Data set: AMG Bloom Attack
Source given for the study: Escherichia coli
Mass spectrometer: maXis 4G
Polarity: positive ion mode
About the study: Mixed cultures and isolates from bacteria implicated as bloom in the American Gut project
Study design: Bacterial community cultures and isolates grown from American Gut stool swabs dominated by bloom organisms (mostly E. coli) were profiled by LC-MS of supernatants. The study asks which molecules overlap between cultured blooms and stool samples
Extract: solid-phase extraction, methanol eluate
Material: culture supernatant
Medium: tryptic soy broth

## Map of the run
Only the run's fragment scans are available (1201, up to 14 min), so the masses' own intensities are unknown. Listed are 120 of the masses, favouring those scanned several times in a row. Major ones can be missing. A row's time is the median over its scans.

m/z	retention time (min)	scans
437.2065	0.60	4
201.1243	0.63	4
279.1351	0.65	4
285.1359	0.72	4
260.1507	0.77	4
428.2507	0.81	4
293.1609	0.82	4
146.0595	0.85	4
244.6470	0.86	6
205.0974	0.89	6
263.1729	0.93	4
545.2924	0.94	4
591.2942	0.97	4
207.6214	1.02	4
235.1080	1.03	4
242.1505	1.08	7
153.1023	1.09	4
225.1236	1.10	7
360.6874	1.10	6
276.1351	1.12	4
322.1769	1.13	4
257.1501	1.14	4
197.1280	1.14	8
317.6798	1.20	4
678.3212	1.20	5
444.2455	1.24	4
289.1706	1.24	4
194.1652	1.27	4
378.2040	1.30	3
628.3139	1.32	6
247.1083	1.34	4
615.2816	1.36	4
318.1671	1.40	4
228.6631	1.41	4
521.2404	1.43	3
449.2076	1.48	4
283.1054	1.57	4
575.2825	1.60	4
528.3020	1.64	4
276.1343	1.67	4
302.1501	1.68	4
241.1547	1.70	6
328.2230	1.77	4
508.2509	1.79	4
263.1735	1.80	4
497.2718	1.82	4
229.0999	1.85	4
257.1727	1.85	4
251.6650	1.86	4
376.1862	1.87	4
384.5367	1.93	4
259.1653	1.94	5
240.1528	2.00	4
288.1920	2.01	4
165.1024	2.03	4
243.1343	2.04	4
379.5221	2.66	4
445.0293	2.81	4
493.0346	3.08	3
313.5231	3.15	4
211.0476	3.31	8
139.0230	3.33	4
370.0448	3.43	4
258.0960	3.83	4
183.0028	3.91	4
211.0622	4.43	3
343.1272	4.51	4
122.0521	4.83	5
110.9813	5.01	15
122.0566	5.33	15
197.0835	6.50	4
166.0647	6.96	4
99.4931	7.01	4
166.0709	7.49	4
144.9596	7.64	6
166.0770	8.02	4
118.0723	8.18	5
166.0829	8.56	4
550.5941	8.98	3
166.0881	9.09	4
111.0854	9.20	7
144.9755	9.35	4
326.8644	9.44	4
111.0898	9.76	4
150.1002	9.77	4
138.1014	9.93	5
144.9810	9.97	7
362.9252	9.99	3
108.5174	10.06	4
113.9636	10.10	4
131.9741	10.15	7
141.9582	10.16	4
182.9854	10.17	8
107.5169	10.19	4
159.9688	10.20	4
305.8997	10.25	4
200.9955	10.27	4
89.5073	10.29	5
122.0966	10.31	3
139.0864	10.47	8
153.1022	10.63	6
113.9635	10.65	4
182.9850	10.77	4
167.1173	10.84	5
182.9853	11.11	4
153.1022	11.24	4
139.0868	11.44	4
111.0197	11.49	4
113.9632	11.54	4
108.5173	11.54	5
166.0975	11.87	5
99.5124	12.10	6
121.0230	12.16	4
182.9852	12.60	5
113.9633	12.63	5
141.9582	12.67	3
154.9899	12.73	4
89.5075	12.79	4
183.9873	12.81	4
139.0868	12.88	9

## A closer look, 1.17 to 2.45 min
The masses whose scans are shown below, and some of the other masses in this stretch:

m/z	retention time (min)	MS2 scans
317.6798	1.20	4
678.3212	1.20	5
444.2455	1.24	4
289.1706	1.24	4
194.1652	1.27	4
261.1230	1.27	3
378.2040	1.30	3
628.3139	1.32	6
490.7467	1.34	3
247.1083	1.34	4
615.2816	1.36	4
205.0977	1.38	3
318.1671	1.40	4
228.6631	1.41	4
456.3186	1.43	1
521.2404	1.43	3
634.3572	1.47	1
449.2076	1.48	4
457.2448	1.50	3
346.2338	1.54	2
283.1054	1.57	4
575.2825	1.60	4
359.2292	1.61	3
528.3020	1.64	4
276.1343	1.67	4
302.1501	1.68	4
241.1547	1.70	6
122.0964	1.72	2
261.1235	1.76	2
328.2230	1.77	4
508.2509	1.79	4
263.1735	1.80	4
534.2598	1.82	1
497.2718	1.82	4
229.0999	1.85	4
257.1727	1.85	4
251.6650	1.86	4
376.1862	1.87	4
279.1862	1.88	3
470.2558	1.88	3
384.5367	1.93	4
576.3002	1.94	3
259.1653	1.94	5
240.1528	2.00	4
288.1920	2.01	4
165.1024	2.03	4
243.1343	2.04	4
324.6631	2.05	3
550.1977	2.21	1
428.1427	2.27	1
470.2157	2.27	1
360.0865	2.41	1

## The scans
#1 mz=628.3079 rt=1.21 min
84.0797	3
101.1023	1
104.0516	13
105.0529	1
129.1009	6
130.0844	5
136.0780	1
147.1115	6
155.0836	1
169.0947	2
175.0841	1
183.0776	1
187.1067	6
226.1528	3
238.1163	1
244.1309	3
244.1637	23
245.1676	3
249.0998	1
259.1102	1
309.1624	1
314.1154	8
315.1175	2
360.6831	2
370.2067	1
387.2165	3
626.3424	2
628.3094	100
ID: Ion C27H46N7O8S+, likely [M+H]+ of C27H45N7O8S; structure open. Class: Polypeptides. A better scan would help confirm this.
Peak formulas, by exact mass:
- 628.3094 = C27H46N7O8S+ (precursor)
- 244.1637 = C11H22N3O3+
- 187.1067 = C8H15N2O3+
- 155.0836 = C12H11+
- 147.1115 = C6H15N2O2+
- 136.0780 = C5H14NOS+
- 129.1009 = C6H13N2O+
- 104.0516 = C4H10NS+
- 84.0797 = C5H10N+
Chance of each structure for C27H45N7O8S [M+H]+:
- CSCCC(NC(=O)C(C)NC(=O)C1CCC(=O)N1)C(=O)NC(C)C(=O)N1CCCC1C(=O)NC(CCCCN)C(=O)O (in silico) 0.18
- none of these 0.82

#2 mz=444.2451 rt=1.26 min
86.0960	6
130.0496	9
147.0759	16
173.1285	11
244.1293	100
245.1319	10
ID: Ion C19H34N5O7+, likely [M+H]+ of C19H33N5O7; structure open.
Peak formulas, by exact mass:
- 244.1293 = C10H18N3O4+
- 173.1285 = C8H17N2O2+
- 147.0759 = C5H11N2O3+
- 130.0496 = C5H8NO3+
- 86.0960 = C5H12N+
Chance of each structure for C19H33N5O7 [M+H]+:
- CCC(C)C(NC(=O)C(N)CO)C(=O)N1CCCC1C(=O)NC(CCC(N)=O)C(=O)O (in silico) 0.13
- CC(C)CC(NC(=O)C(N)CO)C(=O)N1CCCC1C(=O)NC(CCC(N)=O)C(=O)O (in silico) 0.06
- none of these 0.81

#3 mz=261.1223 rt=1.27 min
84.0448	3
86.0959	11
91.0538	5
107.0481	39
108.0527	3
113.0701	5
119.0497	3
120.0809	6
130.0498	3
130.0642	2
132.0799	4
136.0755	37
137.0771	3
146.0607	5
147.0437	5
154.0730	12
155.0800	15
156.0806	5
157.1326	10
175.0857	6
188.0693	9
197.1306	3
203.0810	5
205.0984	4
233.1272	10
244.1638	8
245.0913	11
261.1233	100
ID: cyclo(tyrosyl-prolyl), O=C1NC(Cc2ccc(O)cc2)C(=O)N2CCCC12 or a close isomer (C14H16N2O3, [M+H]+). Class: Carboxylic acids and derivatives.
Peak formulas, by exact mass:
- 261.1233 = C14H17N2O3+ (precursor)
- 245.0913 = C13H13N2O3+ (CH4 lost)
- 233.1272 = C13H17N2O2+ (CO lost)
- 205.0984 = C11H13N2O2+ (C3H4O lost)
- 203.0810 = C11H11N2O2+ (C3H6O lost)
- 188.0693 = C11H10NO2+ (C3H7NO lost)
- 175.0857 = C10H11N2O+ (C4H6O2 lost)
- 155.0800 = C7H11N2O2+
- 147.0437 = C9H7O2+
- 146.0607 = C9H8NO+
- 136.0755 = C8H10NO+
- 132.0799 = C9H10N+
- 130.0642 = C9H8N+
- 130.0498 = C5H8NO3+
- 120.0809 = C8H10N+
- 119.0497 = C8H7O+
- 113.0701 = C5H9N2O+
- 107.0481 = C7H7O+
- 91.0538 = C7H7+
- 86.0959 = C5H12N+
- 84.0448 = C4H6NO+

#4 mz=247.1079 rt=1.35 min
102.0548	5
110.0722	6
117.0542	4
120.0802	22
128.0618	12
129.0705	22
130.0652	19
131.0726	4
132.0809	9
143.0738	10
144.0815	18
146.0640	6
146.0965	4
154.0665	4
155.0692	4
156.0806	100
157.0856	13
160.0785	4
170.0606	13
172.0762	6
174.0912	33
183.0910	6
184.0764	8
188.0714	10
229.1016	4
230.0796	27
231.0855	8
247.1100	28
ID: The ion is C13H15N2O3+.
Peak formulas, by exact mass:
- 247.1100 = C13H15N2O3+ (precursor)
- 230.0796 = C13H12NO3+ (NH3 lost)
- 188.0714 = C11H10NO2+ (C2H5NO lost)
- 184.0764 = C12H10NO+ (CH5NO2 lost)
- 183.0910 = C12H11N2+ (CH2O2 + H2O lost)
- 174.0912 = C11H12NO+ (C2H3NO2 lost)
- 172.0762 = C11H10NO+ (C2H5NO2 lost)
- 170.0606 = C11H8NO+ (C2H7NO2 lost)
- 156.0806 = C11H10N+ (C2H5NO3 lost)
- 155.0692 = C8H11O3+ (C5H4N2 lost)
- 146.0965 = C10H12N+
- 144.0815 = C10H10N+
- 132.0809 = C9H10N+
- 130.0652 = C9H8N+
- 129.0705 = C10H9+
- 120.0802 = C8H10N+
- 117.0542 = C5H9O3+
- 102.0548 = C4H8NO2+

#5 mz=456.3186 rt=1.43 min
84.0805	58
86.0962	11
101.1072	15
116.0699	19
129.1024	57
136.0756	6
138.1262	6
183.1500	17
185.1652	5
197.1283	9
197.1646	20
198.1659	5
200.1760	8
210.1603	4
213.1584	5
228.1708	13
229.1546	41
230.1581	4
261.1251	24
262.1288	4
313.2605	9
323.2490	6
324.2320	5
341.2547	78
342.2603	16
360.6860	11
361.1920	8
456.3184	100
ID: Ion C22H42N5O5+, likely [M+H]+ of C22H41N5O5; structure open.
Peak formulas, by exact mass:
- 456.3184 = C22H42N5O5+ (precursor)
- 341.2547 = C17H33N4O3+
- 229.1546 = C11H21N2O3+
- 228.1708 = C11H22N3O2+
- 213.1584 = C11H21N2O2+
- 210.1603 = C11H20N3O+
- 200.1760 = C10H22N3O+
- 197.1646 = C11H21N2O+
- 197.1283 = C10H17N2O2+
- 185.1652 = C10H21N2O+
- 183.1500 = C10H19N2O+
- 138.1262 = C9H16N+
- 136.0756 = C8H10NO+
- 129.1024 = C6H13N2O+
- 116.0699 = C5H10NO2+
- 101.1072 = C5H13N2+
- 86.0962 = C5H12N+
- 84.0805 = C5H10N+
Chance of each structure for C22H41N5O5 [M+H]+:
- CC(C)CC(NC(=O)C(NC(=O)C(N)CCCCN)C(C)C)C(=O)N1CCCC1C(=O)O (in silico) 0.09
- CCC(C)C(NC(=O)C(NC(=O)C(N)CCCCN)C(C)C)C(=O)N1CCCC1C(=O)O (in silico) 0.03
- none of these 0.88

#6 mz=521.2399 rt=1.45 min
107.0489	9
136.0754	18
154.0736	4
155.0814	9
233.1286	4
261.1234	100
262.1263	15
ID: The ion is C28H33N4O6+.
Peak formulas, by exact mass:
- 261.1234 = C14H17N2O3+
- 233.1286 = C13H17N2O2+
- 155.0814 = C7H11N2O2+
- 136.0754 = C8H10NO+
- 107.0489 = C7H7O+

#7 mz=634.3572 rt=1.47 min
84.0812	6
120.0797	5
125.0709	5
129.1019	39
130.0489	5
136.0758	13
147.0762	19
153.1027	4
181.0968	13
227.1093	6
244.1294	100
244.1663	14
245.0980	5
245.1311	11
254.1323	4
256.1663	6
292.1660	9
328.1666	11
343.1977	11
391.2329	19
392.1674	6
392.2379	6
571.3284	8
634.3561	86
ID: Ion C30H48N7O8+, likely [M+H]+ of C30H47N7O8; structure open. Class: Carboxylic acids and derivatives.
Peak formulas, by exact mass:
- 634.3561 = C30H48N7O8+ (precursor)
- 254.1323 = C8H20N3O6+
- 244.1663 = C11H22N3O3+
- 181.0968 = C9H13N2O2+
- 153.1027 = C8H13N2O+
- 147.0762 = C5H11N2O3+
- 136.0758 = C8H10NO+
- 130.0489 = C5H8NO3+
- 129.1019 = C6H13N2O+
- 125.0709 = C6H9N2O+
- 120.0797 = C8H10N+
- 84.0812 = C5H10N+
Chance of each structure for C30H47N7O8 [M+H]+:
- CC(C)C(NC(=O)C(CCCCN)NC(=O)C(N)Cc1ccc(O)cc1)C(=O)N1CCCC1C(=O)NC(CCC(N)=O)C(=O)O (in silico) 0.21
- CC(C)C(NC(=O)C(Cc1ccc(O)cc1)NC(=O)C(N)CCCCN)C(=O)N1CCCC1C(=O)NC(CCC(N)=O)C(=O)O (in silico) 0.04
- none of these 0.75

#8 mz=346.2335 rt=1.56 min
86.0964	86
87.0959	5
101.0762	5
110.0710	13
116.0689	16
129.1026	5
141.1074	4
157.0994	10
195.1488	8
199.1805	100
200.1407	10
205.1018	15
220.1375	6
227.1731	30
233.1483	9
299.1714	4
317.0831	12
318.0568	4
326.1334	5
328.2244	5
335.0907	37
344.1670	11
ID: Ion C16H32N3O5+, likely [M+H]+ of C16H31N3O5; structure open. Class: Polypeptides.
Peak formulas, by exact mass:
- 328.2244 = C16H30N3O4+ (H2O lost)
- 233.1483 = C10H21N2O4+
- 227.1731 = C12H23N2O2+
- 199.1805 = C11H23N2O+
- 195.1488 = C11H19N2O+
- 157.0994 = C12H13+
- 129.1026 = C6H13N2O+
- 116.0689 = C5H10NO2+
- 110.0710 = C5H8N3+
- 86.0964 = C5H12N+

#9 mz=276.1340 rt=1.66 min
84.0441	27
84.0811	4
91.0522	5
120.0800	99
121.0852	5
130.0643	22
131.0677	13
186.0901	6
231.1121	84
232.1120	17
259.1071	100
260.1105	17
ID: The ion is C14H18N3O3+.
Peak formulas, by exact mass:
- 259.1071 = C14H15N2O3+ (NH3 lost)
- 231.1121 = C13H15N2O2+ (CH3NO lost)
- 186.0901 = C12H12NO+ (C2H6N2O2 lost)
- 130.0643 = C9H8N+
- 120.0800 = C8H10N+
- 84.0811 = C5H10N+
- 84.0441 = C4H6NO+

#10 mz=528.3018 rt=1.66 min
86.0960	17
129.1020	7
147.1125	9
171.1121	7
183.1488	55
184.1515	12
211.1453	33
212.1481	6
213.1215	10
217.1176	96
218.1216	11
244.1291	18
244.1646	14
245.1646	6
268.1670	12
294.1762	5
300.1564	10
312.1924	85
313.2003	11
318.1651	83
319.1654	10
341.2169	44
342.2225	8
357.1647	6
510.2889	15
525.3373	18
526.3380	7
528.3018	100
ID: Ion C24H42N5O8+, likely [M+H]+ of C24H41N5O8; structure open.
Peak formulas, by exact mass:
- 528.3018 = C24H42N5O8+ (precursor)
- 510.2889 = C24H40N5O7+ (H2O lost)
- 357.1647 = C16H25N2O7+
- 318.1651 = C13H24N3O6+
- 313.2003 = C17H29O5+
- 312.1924 = C15H26N3O4+
- 300.1564 = C13H22N3O5+
- 294.1762 = C10H24N5O5+
- 245.1646 = C15H21N2O+
- 244.1646 = C11H22N3O3+
- 244.1291 = C10H18N3O4+
- 217.1176 = C9H17N2O4+
- 211.1453 = C11H19N2O2+
- 183.1488 = C10H19N2O+
- 171.1121 = C8H15N2O2+
- 147.1125 = C6H15N2O2+
- 129.1020 = C6H13N2O+
- 86.0960 = C5H12N+
Chance of each structure for C24H41N5O8 [M+H]+:
- CCC(C)C(NC(=O)C1CCCN1)C(=O)NC(C(=O)N1CCCC1C(=O)NC(C(=O)O)C(C)O)C(C)O (in silico) 0.08
- CC(C)CC(NC(=O)C1CCCN1)C(=O)NC(C(=O)N1CCCC1C(=O)NC(C(=O)O)C(C)O)C(C)O (in silico) 0.05
- none of these 0.87

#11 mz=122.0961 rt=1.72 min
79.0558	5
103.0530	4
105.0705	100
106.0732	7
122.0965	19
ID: The ion is C8H12N+.
Peak formulas, by exact mass:
- 122.0965 = C8H12N+ (precursor)
- 105.0705 = C8H9+ (NH3 lost)

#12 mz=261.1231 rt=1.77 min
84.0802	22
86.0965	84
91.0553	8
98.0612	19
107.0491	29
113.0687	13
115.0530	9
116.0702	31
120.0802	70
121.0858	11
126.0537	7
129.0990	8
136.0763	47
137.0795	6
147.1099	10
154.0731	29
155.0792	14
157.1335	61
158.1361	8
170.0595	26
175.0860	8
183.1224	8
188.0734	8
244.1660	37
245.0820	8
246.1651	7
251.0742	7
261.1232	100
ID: cyclo(tyrosyl-prolyl), O=C1NC(Cc2ccc(O)cc2)C(=O)N2CCCC12 or a close isomer (C14H16N2O3, [M+H]+).
Peak formulas, by exact mass:
- 261.1232 = C14H17N2O3+ (precursor)
- 175.0860 = C10H11N2O+ (C4H6O2 lost)
- 170.0595 = C11H8NO+ (C3H9NO2 lost)
- 136.0763 = C8H10NO+
- 126.0537 = C6H8NO2+
- 120.0802 = C8H10N+
- 116.0702 = C5H10NO2+
- 115.0530 = C9H7+
- 107.0491 = C7H7O+
- 98.0612 = C5H8NO+
- 91.0553 = C7H7+
- 86.0965 = C5H12N+
- 84.0802 = C5H10N+
Chance of each structure for C14H16N2O3 [M+H]+:
- cyclo(tyrosyl-prolyl), O=C1NC(Cc2ccc(O)cc2)C(=O)N2CCCC12 0.46
- O=C1NC2CCCN(C2=O)C1Cc1ccc(O)cc1 0.05
- none of these 0.49

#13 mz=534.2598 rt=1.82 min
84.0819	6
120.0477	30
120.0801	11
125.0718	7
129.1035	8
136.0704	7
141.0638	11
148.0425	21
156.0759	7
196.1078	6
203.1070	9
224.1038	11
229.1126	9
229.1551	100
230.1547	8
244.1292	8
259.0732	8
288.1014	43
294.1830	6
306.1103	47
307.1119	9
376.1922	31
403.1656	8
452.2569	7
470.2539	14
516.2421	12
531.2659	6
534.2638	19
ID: Ion C22H40N5O8S+, likely [M+H]+ of C22H39N5O8S; structure open. Class: Polypeptides.
Peak formulas, by exact mass:
- 534.2638 = C22H40N5O8S+ (precursor)
- 516.2421 = C22H38N5O7S+ (H2O lost)
- 452.2569 = C18H38N5O6S+ (C4H2O2 lost)
- 306.1103 = C11H20N3O5S+
- 244.1292 = C10H18N3O4+
- 229.1551 = C11H21N2O3+
- 203.1070 = C13H15O2+
- 196.1078 = C9H14N3O2+
- 156.0759 = C6H10N3O2+
- 148.0425 = C5H10NO2S+
- 136.0704 = C3H10N3O3+
- 129.1035 = C6H13N2O+
- 125.0718 = C6H9N2O+
- 120.0801 = C8H10N+
- 120.0477 = C4H10NOS+
- 84.0819 = C5H10N+

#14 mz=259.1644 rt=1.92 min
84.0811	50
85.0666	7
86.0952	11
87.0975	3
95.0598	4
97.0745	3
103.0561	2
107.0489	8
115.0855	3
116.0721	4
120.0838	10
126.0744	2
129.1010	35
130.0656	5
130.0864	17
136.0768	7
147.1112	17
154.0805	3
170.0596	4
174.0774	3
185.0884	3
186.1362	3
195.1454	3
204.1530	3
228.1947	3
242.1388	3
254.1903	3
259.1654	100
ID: Ion C12H23N2O4+, likely [M+H]+ of C12H22N2O4; structure open.
Peak formulas, by exact mass:
- 259.1654 = C12H23N2O4+ (precursor)
- 242.1388 = C12H20NO4+ (NH3 lost)
- 174.0774 = C7H12NO4+ (C5H11N lost)
- 147.1112 = C6H15N2O2+
- 136.0768 = C8H10NO+
- 130.0864 = C6H12NO2+
- 130.0656 = C9H8N+
- 129.1010 = C6H13N2O+
- 115.0855 = C5H11N2O+
- 107.0489 = C7H7O+
- 97.0745 = C5H9N2+
- 95.0598 = C5H7N2+
- 86.0952 = C5H12N+
- 84.0811 = C5H10N+

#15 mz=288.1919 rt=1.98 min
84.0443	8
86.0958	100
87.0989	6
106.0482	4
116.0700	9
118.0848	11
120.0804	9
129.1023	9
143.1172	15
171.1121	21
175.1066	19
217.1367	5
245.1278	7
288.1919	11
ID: Ion C13H26N3O4+, likely [M+H]+ of C13H25N3O4; structure open. Class: Polypeptides.
Peak formulas, by exact mass:
- 288.1919 = C13H26N3O4+ (precursor)
- 175.1066 = C7H15N2O3+
- 171.1121 = C8H15N2O2+
- 143.1172 = C7H15N2O+
- 129.1023 = C6H13N2O+
- 120.0804 = C8H10N+
- 118.0848 = C5H12NO2+
- 116.0700 = C5H10NO2+
- 106.0482 = C3H8NO3+
- 86.0958 = C5H12N+
- 84.0443 = C4H6NO+
Chance of each structure for C13H25N3O4 [M+H]+:
- Leu-Gly-Val, CC(C)CC(N)C(=O)NCC(=O)NC(C(=O)O)C(C)C 0.28
- Ile-Gly-Val, CCC(C)C(N)C(=O)NCC(=O)NC(C(=O)O)C(C)C 0.17
- none of these 0.55

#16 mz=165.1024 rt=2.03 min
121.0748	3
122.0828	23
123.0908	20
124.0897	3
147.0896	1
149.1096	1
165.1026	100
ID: Ion C9H13N2O+, likely [M+H]+ of C9H12N2O; structure open.
Peak formulas, by exact mass:
- 165.1026 = C9H13N2O+ (precursor)
- 123.0908 = C7H11N2+ (C2H2O lost)
- 121.0748 = C7H9N2+ (C2H4O lost)

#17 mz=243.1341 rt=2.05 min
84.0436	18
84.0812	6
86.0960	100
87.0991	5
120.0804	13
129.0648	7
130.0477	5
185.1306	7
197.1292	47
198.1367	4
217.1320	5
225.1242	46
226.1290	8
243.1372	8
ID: Ion C11H19N2O4+, likely [M+H]+ of C11H18N2O4; structure open.
Peak formulas, by exact mass:
- 225.1242 = C11H17N2O3+ (H2O lost)
- 197.1292 = C10H17N2O2+ (CH2O2 lost)
- 129.0648 = C5H9N2O2+
- 120.0804 = C8H10N+
- 86.0960 = C5H12N+
- 84.0812 = C5H10N+
- 84.0436 = C4H6NO+
Chance of each structure for C11H18N2O4 [M+H]+:
- CC(C)CC1NC(=O)C(CCC(=O)O)NC1=O 0.38
- Pyroglutamylleucine, CC(C)CC(NC(=O)C1CCC(=O)N1)C(=O)O 0.06
- 3-(5-butan-2-yl-3,6-dioxopiperazin-2-yl)propanoic acid, CCC(C)C1NC(=O)C(CCC(=O)O)NC1=O 0.06
- none of these 0.50

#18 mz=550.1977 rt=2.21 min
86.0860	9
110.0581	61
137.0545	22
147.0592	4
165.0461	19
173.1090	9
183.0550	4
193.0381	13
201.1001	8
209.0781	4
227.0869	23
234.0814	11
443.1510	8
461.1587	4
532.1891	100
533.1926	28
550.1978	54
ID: Neutral losses: H2O to 532.1891. Tentative formulas, best first: C29H29FN3O7+, score 0.08. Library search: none.

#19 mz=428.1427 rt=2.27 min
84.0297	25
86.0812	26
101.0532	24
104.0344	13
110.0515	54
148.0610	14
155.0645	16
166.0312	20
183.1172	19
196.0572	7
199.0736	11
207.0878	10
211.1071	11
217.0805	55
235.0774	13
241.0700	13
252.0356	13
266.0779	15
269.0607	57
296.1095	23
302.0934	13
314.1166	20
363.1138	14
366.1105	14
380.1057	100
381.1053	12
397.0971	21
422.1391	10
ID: Neutral losses: CH5N to 397.0971, C12H20O10 to 104.0344. No formula scored well. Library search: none.

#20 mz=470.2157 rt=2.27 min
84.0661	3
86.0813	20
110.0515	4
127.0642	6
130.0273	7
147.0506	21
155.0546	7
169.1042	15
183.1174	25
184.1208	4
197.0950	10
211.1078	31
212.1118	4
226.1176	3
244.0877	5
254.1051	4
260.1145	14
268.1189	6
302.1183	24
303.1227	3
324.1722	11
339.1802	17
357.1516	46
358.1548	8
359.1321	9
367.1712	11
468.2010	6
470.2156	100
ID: Tentative formulas, best first: C18H36N3O9S+, score 0.08. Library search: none.

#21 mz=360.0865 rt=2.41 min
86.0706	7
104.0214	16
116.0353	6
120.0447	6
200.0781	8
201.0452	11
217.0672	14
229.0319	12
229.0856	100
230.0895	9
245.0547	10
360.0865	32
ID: Tentative formulas, best first: C13H18N3O7S+, score 0.25. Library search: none.

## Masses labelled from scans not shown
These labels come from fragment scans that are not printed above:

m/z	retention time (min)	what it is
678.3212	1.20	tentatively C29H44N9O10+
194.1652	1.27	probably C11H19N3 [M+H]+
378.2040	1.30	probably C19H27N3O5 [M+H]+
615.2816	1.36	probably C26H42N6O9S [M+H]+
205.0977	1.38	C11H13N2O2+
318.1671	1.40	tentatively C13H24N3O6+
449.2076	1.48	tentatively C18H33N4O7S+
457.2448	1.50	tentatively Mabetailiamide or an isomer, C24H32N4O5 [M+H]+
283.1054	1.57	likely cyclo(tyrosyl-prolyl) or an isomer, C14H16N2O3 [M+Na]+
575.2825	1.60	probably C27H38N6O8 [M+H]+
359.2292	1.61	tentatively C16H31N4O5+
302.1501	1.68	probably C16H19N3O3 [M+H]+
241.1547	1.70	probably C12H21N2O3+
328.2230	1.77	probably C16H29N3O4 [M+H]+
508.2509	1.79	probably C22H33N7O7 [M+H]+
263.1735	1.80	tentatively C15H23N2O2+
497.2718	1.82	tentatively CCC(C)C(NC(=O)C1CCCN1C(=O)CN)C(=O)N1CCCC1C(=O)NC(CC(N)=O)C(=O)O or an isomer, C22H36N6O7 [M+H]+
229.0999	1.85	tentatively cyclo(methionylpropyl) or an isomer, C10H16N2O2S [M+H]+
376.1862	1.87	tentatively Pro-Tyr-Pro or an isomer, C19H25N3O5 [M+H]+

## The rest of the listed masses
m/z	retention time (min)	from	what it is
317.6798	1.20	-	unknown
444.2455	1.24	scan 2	probably C19H33N5O7 [M+H]+
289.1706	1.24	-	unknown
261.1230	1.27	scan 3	cyclo(tyrosyl-prolyl) or an isomer, C14H16N2O3 [M+H]+
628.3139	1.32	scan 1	probably C27H45N7O8S [M+H]+
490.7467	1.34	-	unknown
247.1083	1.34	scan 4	C13H15N2O3+
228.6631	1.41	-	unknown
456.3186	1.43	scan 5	probably C22H41N5O5 [M+H]+
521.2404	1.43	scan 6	C28H33N4O6+
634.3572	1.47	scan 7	probably C30H47N7O8 [M+H]+
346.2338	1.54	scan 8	probably C16H31N3O5 [M+H]+
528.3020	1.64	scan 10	probably C24H41N5O8 [M+H]+
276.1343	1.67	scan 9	C14H18N3O3+
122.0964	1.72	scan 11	C8H12N+
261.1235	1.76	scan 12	cyclo(tyrosyl-prolyl) or an isomer, C14H16N2O3 [M+H]+
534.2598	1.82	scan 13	probably C22H39N5O8S [M+H]+
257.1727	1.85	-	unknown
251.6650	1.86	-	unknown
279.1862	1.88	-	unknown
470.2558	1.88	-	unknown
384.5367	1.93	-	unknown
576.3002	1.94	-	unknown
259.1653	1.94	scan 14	probably C12H22N2O4 [M+H]+
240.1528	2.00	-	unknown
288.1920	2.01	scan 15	probably C13H25N3O4 [M+H]+
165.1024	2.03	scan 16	probably C9H12N2O [M+H]+
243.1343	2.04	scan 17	probably C11H18N2O4 [M+H]+
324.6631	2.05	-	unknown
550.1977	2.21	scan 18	unknown
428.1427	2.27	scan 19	unknown
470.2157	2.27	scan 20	unknown
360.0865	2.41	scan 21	unknown